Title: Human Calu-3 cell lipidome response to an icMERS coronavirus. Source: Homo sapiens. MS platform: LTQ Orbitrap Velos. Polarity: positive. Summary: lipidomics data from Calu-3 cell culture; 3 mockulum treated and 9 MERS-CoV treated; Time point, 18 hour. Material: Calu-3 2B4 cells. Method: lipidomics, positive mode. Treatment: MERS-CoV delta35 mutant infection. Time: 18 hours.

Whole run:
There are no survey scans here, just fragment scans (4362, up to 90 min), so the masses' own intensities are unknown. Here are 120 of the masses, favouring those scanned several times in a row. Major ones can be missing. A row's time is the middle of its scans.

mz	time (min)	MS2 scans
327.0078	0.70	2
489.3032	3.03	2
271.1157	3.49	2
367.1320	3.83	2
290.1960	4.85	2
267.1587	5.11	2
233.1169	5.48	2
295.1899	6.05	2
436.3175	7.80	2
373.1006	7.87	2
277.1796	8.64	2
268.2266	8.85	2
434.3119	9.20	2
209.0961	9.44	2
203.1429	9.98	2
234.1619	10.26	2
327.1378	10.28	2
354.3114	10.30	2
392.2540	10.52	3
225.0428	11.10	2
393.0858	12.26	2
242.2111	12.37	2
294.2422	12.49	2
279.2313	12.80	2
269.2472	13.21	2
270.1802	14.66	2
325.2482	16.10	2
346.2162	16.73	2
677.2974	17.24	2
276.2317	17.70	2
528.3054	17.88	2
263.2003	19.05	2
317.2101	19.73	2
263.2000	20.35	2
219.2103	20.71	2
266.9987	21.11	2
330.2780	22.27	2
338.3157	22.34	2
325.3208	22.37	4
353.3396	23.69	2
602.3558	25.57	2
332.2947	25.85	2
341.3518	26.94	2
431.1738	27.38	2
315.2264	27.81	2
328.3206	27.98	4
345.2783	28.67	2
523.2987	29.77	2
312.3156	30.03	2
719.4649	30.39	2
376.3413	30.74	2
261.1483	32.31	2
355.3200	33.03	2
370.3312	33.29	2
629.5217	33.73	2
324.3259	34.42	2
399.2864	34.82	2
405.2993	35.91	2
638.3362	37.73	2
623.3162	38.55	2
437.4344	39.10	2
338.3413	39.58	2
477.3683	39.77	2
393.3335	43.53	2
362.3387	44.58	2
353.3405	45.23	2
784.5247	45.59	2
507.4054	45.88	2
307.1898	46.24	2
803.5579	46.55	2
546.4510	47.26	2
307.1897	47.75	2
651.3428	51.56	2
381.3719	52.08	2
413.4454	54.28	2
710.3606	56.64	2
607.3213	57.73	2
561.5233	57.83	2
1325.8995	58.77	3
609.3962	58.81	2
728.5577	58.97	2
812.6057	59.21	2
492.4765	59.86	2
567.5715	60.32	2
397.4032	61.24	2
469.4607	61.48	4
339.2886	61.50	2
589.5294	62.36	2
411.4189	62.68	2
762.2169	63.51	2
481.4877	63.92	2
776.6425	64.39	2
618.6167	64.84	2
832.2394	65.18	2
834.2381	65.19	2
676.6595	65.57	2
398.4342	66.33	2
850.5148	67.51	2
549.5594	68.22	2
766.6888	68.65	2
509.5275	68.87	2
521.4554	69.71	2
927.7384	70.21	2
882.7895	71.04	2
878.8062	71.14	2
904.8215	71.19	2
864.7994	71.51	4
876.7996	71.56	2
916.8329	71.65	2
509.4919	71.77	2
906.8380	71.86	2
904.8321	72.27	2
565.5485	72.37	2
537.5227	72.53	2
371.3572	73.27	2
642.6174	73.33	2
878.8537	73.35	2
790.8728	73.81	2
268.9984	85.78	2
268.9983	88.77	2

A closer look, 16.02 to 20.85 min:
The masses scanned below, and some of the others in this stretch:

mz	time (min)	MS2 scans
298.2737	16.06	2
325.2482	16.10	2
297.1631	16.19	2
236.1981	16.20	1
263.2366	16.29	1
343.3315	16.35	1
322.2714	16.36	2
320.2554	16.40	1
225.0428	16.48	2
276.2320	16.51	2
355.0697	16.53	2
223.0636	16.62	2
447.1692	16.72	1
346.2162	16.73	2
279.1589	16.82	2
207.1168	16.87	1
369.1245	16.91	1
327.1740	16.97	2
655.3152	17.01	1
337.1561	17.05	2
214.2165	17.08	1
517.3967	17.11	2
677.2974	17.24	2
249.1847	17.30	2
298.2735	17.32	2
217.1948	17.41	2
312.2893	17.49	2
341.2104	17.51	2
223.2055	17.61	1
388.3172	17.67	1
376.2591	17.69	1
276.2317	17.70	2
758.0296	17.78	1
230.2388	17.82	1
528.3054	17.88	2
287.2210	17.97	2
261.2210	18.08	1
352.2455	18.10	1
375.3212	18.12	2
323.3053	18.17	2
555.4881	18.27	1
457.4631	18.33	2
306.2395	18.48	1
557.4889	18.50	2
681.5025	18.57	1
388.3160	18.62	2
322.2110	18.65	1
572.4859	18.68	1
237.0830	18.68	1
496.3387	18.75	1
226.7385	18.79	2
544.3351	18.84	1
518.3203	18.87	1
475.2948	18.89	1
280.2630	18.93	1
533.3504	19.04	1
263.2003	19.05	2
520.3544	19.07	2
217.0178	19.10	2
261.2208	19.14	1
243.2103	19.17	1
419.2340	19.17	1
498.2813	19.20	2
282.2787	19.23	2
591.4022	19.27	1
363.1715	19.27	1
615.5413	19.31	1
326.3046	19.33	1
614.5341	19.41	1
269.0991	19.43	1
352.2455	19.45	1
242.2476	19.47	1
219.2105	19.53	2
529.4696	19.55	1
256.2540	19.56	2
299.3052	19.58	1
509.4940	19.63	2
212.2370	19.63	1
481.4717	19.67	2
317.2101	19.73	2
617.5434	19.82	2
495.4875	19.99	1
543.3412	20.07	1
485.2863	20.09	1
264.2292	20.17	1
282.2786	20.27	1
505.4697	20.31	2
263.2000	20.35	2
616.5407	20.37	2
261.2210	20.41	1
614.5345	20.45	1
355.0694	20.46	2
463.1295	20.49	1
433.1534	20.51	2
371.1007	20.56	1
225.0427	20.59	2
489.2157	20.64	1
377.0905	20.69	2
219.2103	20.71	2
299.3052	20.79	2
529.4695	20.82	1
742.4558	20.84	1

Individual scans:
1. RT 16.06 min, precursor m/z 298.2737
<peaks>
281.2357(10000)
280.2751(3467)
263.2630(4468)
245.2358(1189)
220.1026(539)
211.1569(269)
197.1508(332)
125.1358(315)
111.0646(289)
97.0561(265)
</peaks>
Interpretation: Composition C18H36NO2+; not identified further. A better scan would help confirm this.

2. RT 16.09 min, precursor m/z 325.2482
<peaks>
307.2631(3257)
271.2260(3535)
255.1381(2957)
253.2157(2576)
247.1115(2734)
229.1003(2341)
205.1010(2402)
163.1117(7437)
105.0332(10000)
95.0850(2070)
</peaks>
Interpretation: Ion formula probably C18H33N2O3+. A better scan would help confirm this. Estimated probability 0.78.
Peak assignments:
- 271.2260 C16H31O3+ loss of C2H2N2
- 253.2157 C16H29O2+ loss of C2H4N2O
- 163.1117 C11H15O+ loss of C7H18N2O2
- 105.0332 C7H5O+
- 95.0850 C7H11+

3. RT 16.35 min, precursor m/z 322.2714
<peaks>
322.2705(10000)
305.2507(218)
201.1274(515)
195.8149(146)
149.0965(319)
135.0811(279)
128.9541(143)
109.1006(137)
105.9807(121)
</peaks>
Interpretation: Fragments with one fitting formula: 109.1006 C8H13+. No formula scored well. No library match.

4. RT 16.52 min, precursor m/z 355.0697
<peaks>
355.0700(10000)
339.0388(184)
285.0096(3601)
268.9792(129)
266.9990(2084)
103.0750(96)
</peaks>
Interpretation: Likely siloxane background ion. Estimated probability 0.95.

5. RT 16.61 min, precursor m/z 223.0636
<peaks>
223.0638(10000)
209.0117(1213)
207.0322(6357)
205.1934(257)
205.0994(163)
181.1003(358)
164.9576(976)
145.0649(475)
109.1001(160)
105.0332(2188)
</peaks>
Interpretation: Likely siloxane background ion. Estimated probability 0.95.

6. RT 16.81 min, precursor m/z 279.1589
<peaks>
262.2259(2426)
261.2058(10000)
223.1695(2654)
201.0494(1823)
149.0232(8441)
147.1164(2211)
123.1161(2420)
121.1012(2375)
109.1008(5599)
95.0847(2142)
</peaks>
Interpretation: Likely formula C16H22O4 ([M+H]+, ion C16H23O4+). Estimated probability 0.80. Likely class: Benzene and substituted derivatives.
Peak assignments:
- 223.1695 C14H23O2+ loss of C2O2
- 149.0232 C8H5O3+ loss of C8H18O
- 147.1164 C11H15+ loss of C5H8O4
- 123.1161 C9H15+ loss of C7H8O4
- 121.1012 C9H13+ loss of C7H10O4
- 109.1008 C8H13+ loss of C8H10O4
- 95.0847 C7H11+ loss of C9H12O4

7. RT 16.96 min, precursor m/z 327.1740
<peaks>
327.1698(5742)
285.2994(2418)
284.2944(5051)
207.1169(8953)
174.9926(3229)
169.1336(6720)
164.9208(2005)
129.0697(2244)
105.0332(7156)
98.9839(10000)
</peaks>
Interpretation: Ion formula probably C24H23O+.

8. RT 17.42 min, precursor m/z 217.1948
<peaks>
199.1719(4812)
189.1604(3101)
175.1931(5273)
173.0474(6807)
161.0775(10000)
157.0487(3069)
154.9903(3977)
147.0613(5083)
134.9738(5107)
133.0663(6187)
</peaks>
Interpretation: Composition C16H25+; not identified further. A better scan would help confirm this. Some main peaks are unassigned, so the spectrum may be mixed.

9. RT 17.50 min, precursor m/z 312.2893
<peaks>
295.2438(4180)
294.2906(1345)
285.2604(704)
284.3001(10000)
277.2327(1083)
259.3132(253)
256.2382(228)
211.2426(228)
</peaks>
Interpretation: Composition C19H38NO2+; not identified further. Some main peaks are unassigned, so the spectrum may be mixed.

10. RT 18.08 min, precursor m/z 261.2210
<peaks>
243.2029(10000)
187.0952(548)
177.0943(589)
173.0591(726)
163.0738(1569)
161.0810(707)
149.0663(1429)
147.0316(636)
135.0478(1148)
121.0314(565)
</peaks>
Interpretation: Composition C18H29O+; not identified further. A better scan would help confirm this. Some main peaks are unassigned, so the spectrum may be mixed.

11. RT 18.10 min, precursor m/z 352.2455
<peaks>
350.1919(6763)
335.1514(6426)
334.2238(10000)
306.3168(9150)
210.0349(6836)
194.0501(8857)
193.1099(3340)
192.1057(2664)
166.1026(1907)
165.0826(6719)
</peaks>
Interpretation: Ion formula probably C18H35NNaO4+. A better scan would help confirm this. Some main peaks are unassigned, so the spectrum may be mixed.

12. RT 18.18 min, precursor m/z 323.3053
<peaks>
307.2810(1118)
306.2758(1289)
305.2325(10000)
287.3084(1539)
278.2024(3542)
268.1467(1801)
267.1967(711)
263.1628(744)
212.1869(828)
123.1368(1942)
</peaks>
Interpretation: Ion formula probably C20H39N2O+. Some main peaks are unassigned, so the spectrum may be mixed.

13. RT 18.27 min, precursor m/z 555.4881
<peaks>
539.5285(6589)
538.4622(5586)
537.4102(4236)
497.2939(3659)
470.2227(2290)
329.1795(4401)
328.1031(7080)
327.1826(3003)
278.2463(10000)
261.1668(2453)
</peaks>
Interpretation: Ion formula probably C36H63N2O2+. Some main peaks are unassigned, so the spectrum may be mixed.

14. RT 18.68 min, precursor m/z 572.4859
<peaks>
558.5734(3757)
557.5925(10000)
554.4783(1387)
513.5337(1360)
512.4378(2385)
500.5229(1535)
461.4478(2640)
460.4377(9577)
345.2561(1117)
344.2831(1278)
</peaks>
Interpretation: Ion formula probably C33H66NO6+. A better scan would help confirm this.

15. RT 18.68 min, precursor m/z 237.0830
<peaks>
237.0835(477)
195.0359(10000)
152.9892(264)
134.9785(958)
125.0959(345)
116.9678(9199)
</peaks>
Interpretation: Likely inorganic or metal-containing ion. Estimated probability 0.93.

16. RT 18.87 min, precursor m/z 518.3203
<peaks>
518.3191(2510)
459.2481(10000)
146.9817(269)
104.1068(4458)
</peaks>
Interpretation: Probably LPC 16:0, C24H50NO7P, as [M+Na]+. Estimated probability 0.73.
Peak assignments:
- 518.3191 C24H50NNaO7P+ (precursor)
- 459.2481 C21H41NaO7P+ loss of C3H9N
- 104.1068 C5H14NO+

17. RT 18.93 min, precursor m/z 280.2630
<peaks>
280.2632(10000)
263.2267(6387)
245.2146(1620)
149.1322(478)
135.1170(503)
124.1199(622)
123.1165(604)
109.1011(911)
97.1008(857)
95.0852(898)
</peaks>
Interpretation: Ion formula probably C18H34NO+.

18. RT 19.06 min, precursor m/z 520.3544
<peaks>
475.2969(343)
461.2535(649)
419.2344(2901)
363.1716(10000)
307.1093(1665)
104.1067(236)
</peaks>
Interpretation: [M+NH4]+ of C30H47O4P; best candidate, uncertain: bis(2,4-ditert-butylphenyl) ethyl phosphate, CCOP(=O)(Oc1ccc(C(C)(C)C)cc1C(C)(C)C)Oc1ccc(C(C)(C)C)cc1C(C)(C)C. Estimated probability 0.63.
Ranked candidates for C30H47O4P [M+NH4]+:
- bis(2,4-ditert-butylphenyl) ethyl phosphate, CCOP(=O)(Oc1ccc(C(C)(C)C)cc1C(C)(C)C)Oc1ccc(C(C)(C)C)cc1C(C)(C)C, p=63%
- not listed, p=37%
Peak assignments:
- 419.2344 C24H36O4P+ loss of C6H15N
- 363.1716 C20H28O4P+ loss of C10H23N
- 307.1093 C16H20O4P+

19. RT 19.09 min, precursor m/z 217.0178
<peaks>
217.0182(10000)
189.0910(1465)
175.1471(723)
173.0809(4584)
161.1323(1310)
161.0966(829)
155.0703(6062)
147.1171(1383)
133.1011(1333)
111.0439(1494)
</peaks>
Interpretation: Fragments with one fitting formula: 111.0439 C6H7O2+. No formula scored well. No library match.

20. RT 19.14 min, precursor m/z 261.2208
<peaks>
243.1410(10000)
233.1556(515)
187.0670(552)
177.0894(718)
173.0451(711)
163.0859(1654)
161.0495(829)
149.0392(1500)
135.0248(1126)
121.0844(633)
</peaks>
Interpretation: Composition C18H29O+; not identified further. A better scan would help confirm this. Some main peaks are unassigned, so the spectrum may be mixed.

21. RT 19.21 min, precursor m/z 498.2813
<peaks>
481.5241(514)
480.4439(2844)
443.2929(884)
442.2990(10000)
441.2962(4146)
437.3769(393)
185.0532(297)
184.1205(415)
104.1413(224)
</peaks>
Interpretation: Ion formula probably C22H45NO9P+.

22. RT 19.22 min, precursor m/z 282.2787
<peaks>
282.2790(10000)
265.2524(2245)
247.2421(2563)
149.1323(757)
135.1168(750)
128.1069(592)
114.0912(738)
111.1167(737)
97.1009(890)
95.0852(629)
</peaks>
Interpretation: Tentatively the lipid FA 18:1 amide (C18H35NO, [M+H]+). Estimated probability 0.61.
Peak assignments:
- 282.2790 C18H36NO+ (precursor)
- 265.2524 C18H33O+ loss of NH3
- 247.2421 C18H31+ loss of H2O + NH3
- 149.1323 C11H17+
- 135.1168 C10H15+
- 128.1069 C7H14NO+ loss of C11H22
- 114.0912 C6H12NO+ loss of C12H24
- 111.1167 C8H15+ loss of C10H21NO
- 97.1009 C7H13+ loss of C11H23NO
- 95.0852 C7H11+ loss of C11H25NO

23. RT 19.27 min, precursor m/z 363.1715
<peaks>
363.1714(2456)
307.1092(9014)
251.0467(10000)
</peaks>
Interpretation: Likely formula C20H27O4P ([M+H]+, ion C20H28O4P+). Estimated probability 0.72. Likely class: Organic phosphoric acids and derivatives.
Ranked candidates for C20H27O4P [M+H]+:
- bis(4-tert-butylphenyl) hydrogen phosphate, CC(C)(C)c1ccc(OP(=O)(O)Oc2ccc(C(C)(C)C)cc2)cc1, p=28%
- bis(2-tert-butylphenyl) hydrogen phosphate, CC(C)(C)c1ccccc1OP(=O)(O)Oc1ccccc1C(C)(C)C, p=8%
- not listed, p=64%
Peak assignments:
- 363.1714 C20H28O4P+ (precursor)
- 307.1092 C16H20O4P+ loss of C4H8
- 251.0467 C12H12O4P+ loss of C8H16

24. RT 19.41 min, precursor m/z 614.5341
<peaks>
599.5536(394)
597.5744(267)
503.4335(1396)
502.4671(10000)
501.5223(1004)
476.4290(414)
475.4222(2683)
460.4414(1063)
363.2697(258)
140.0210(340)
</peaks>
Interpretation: Likely inorganic or metal-containing ion. A better scan would help confirm this. Estimated probability 0.78.

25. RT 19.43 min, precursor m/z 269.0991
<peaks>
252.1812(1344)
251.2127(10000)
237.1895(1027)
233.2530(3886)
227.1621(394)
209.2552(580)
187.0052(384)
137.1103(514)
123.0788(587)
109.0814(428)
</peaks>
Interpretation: Ion formula probably C17H17OS+. A better scan would help confirm this. Some main peaks are unassigned, so the spectrum may be mixed.

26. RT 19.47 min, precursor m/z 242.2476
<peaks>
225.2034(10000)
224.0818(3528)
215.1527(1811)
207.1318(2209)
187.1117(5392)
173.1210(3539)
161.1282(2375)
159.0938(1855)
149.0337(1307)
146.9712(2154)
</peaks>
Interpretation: Ion formula probably C15H32NO+. A better scan would help confirm this.

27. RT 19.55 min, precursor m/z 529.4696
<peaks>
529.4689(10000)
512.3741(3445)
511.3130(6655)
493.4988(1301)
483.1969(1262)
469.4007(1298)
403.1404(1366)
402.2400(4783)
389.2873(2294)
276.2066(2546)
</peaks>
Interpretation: Ion formula probably C32H62N2NaO2+. This ion alone may not settle the call. Some main peaks are unassigned, so the spectrum may be mixed.

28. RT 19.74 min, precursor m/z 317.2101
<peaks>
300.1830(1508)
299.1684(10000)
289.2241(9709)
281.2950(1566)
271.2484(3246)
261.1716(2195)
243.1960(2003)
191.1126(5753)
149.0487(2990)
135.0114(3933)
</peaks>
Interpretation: Ion formula probably C20H29O3+. A better scan would help confirm this.

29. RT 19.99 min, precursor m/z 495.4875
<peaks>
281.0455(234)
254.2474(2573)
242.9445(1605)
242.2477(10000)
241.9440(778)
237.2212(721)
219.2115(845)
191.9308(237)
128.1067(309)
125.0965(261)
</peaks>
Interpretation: Ion formula probably C31H63N2O2+. Estimated probability 0.80.
Ranked candidates for C31H62N2O2 [M+H]+:
- N-[(pentadecanoylamino)methyl]pentadecanamide, CCCCCCCCCCCCCCC(=O)NCNC(=O)CCCCCCCCCCCCCC, p=24%
- not listed, p=76%
Peak assignments:
- 254.2474 C16H32NO+
- 242.2477 C15H32NO+
- 237.2212 C16H29O+
- 219.2115 C16H27+

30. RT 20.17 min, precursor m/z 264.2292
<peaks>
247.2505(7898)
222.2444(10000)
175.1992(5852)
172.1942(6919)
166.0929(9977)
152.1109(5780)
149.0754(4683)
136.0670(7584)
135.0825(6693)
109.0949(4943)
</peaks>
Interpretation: Ion formula probably C15H31NNaO+. This ion alone may not settle the call.

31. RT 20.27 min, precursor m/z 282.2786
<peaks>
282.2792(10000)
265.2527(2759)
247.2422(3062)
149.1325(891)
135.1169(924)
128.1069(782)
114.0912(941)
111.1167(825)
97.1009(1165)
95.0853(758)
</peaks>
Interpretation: Tentatively the lipid FA 18:1 amide (C18H35NO, [M+H]+). Estimated probability 0.61.
Peak assignments:
- 282.2792 C18H36NO+ (precursor)
- 265.2527 C18H33O+ loss of NH3
- 247.2422 C18H31+ loss of H2O + NH3
- 149.1325 C11H17+
- 135.1169 C10H15+
- 128.1069 C7H14NO+ loss of C11H22
- 114.0912 C6H12NO+ loss of C12H24
- 111.1167 C8H15+ loss of C10H21NO
- 97.1009 C7H13+ loss of C11H23NO
- 95.0853 C7H11+ loss of C11H25NO

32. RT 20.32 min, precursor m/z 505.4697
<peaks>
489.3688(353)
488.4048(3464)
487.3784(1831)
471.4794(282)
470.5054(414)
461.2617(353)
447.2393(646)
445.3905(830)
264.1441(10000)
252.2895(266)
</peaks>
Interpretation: Ion formula probably C30H62N2NaO2+. This ion alone may not settle the call. Some main peaks are unassigned, so the spectrum may be mixed.

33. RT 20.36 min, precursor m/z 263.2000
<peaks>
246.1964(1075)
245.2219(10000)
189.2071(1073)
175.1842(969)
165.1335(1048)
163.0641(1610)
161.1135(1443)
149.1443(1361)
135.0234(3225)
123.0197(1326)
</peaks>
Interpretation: Composition C17H27O2+; not identified further. A better scan would help confirm this. Some main peaks are unassigned, so the spectrum may be mixed.

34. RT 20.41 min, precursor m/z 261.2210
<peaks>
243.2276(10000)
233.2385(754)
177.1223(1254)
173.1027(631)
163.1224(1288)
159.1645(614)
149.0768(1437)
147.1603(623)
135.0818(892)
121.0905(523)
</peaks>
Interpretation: Composition C18H29O+; not identified further. A better scan would help confirm this. Some main peaks are unassigned, so the spectrum may be mixed.

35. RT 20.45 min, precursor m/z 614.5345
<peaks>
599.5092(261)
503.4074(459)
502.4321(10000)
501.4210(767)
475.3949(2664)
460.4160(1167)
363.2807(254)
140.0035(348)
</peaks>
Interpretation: Likely inorganic or metal-containing ion. A better scan would help confirm this. Estimated probability 0.78.

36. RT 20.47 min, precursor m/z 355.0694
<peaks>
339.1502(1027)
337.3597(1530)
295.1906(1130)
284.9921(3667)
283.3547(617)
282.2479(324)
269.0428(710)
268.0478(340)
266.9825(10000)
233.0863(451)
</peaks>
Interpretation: Likely siloxane background ion. A better scan would help confirm this. Estimated probability 0.93.

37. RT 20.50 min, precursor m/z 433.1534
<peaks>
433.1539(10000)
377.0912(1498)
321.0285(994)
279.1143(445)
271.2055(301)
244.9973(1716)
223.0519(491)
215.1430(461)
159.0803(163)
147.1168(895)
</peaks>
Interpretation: Losses from the precursor: C4H8 to 377.0912. Fragments with one fitting formula: 147.1168 C11H15+. Ranked ion formulas (unconfirmed): C24H27NaO4P+ 0.17. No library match.

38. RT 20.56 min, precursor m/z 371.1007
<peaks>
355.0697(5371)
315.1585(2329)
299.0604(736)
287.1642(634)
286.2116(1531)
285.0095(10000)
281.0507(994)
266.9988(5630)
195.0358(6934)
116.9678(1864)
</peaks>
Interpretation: Likely siloxane background ion. Estimated probability 0.95.

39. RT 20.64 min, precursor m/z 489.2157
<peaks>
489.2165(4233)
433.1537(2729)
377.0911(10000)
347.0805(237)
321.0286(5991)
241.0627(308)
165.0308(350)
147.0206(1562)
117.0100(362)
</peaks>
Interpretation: Losses from the precursor: C4H8 to 433.1537. Ranked ion formulas (unconfirmed): C28H35NaO4P+ 0.13. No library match.

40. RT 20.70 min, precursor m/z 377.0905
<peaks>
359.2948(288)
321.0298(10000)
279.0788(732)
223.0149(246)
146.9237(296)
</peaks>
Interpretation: Probably not a sample metabolite as such: calcium adduct ion, CaC17H21O7+. A better scan would help confirm this. Estimated probability 0.77.

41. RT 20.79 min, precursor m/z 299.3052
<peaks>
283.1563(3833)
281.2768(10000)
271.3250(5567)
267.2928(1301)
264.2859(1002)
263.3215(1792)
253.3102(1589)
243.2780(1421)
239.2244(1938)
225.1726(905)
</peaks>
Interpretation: Ion formula probably C18H39N2O+. A better scan would help confirm this.

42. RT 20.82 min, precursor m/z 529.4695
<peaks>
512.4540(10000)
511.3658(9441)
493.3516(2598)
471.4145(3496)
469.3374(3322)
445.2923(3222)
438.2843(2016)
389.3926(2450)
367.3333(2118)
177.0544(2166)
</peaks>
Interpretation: Composition C32H62N2NaO2+; not identified further. This ion alone may not settle the call.

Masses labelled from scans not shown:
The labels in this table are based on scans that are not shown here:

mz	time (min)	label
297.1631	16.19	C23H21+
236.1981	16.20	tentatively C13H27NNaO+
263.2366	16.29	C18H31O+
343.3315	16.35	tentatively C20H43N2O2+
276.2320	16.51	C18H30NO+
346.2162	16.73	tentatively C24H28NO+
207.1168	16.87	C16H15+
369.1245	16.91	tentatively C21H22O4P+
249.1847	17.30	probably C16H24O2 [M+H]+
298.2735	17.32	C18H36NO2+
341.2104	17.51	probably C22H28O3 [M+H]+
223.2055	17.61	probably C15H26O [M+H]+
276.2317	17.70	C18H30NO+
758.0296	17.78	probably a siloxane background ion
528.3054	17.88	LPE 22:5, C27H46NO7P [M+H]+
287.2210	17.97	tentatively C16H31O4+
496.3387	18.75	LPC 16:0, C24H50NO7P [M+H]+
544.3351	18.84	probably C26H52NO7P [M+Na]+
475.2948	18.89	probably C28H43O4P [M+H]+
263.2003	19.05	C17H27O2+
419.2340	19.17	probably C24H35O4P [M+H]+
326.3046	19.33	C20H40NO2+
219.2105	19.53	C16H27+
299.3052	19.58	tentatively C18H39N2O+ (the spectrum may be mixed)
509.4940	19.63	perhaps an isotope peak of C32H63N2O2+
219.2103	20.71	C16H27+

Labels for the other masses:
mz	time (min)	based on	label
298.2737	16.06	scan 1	probably C18H36NO2+
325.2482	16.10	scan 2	tentatively C18H33N2O3+
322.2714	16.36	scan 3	no label
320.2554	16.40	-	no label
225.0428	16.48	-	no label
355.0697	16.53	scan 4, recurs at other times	probably a siloxane background ion (perhaps background, or a peak's tail)
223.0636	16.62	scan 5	probably a siloxane background ion
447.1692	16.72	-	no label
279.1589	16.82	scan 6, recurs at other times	probably C16H22O4 [M+H]+ (perhaps background, or a peak's tail)
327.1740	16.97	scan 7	tentatively C24H23O+
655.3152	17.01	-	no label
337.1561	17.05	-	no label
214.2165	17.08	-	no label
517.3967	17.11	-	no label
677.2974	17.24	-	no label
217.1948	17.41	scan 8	probably C16H25+ (the spectrum may be mixed)
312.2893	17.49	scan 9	probably C19H38NO2+ (the spectrum may be mixed)
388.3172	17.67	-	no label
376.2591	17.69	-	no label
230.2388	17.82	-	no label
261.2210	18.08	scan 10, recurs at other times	probably C18H29O+ (the spectrum may be mixed) (perhaps background, or a peak's tail)
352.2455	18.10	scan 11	tentatively C18H35NNaO4+ (the spectrum may be mixed)
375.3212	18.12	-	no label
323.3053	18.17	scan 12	tentatively C20H39N2O+ (the spectrum may be mixed)
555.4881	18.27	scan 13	tentatively C36H63N2O2+ (the spectrum may be mixed)
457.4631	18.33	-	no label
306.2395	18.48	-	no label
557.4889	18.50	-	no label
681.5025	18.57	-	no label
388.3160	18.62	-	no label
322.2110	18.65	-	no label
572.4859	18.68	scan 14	tentatively C33H66NO6+
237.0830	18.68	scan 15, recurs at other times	probably an inorganic or metal-containing ion (perhaps background, or a peak's tail)
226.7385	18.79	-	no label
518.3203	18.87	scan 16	likely LPC 16:0, C24H50NO7P [M+Na]+
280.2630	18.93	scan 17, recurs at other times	tentatively C18H34NO+ (perhaps background, or a peak's tail)
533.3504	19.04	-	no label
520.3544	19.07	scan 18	tentatively bis(2,4-ditert-butylphenyl) ethyl phosphate, C30H47O4P [M+NH4]+, usually a lab contaminant
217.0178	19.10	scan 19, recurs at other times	no label (perhaps background, or a peak's tail)
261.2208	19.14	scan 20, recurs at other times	probably C18H29O+ (the spectrum may be mixed) (perhaps background, or a peak's tail)
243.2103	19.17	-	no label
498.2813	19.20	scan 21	tentatively C22H45NO9P+
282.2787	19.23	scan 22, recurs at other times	tentatively FA 18:1 amide, C18H35NO [M+H]+, usually a lab contaminant (perhaps background, or a peak's tail)
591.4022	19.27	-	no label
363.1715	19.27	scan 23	probably C20H27O4P [M+H]+
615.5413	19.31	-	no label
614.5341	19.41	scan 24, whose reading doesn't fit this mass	no label
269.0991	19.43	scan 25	tentatively C17H17OS+ (the spectrum may be mixed)
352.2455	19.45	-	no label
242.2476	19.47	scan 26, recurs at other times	tentatively C15H32NO+ (perhaps background, or a peak's tail)
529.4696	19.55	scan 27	tentatively C32H62N2NaO2+ (the spectrum may be mixed)
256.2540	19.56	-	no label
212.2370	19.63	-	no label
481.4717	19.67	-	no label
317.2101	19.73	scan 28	tentatively C20H29O3+
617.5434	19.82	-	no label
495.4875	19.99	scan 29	tentatively C31H63N2O2+
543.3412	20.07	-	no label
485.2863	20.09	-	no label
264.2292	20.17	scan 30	tentatively C15H31NNaO+
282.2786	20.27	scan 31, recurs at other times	tentatively FA 18:1 amide, C18H35NO [M+H]+, usually a lab contaminant (perhaps background, or a peak's tail)
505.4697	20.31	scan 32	tentatively C30H62N2NaO2+ (the spectrum may be mixed)
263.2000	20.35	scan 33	probably C17H27O2+ (the spectrum may be mixed)
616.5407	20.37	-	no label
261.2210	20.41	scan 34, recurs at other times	probably C18H29O+ (the spectrum may be mixed) (perhaps background, or a peak's tail)
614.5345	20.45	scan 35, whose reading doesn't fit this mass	no label
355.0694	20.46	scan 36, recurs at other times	probably a siloxane background ion (perhaps background, or a peak's tail)
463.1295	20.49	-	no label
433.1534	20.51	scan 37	no label
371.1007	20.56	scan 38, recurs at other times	probably a siloxane background ion (perhaps background, or a peak's tail)
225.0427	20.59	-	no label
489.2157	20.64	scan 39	no label
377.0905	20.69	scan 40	probably a calcium adduct ion
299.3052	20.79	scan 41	tentatively C18H39N2O+
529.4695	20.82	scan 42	probably C32H62N2NaO2+
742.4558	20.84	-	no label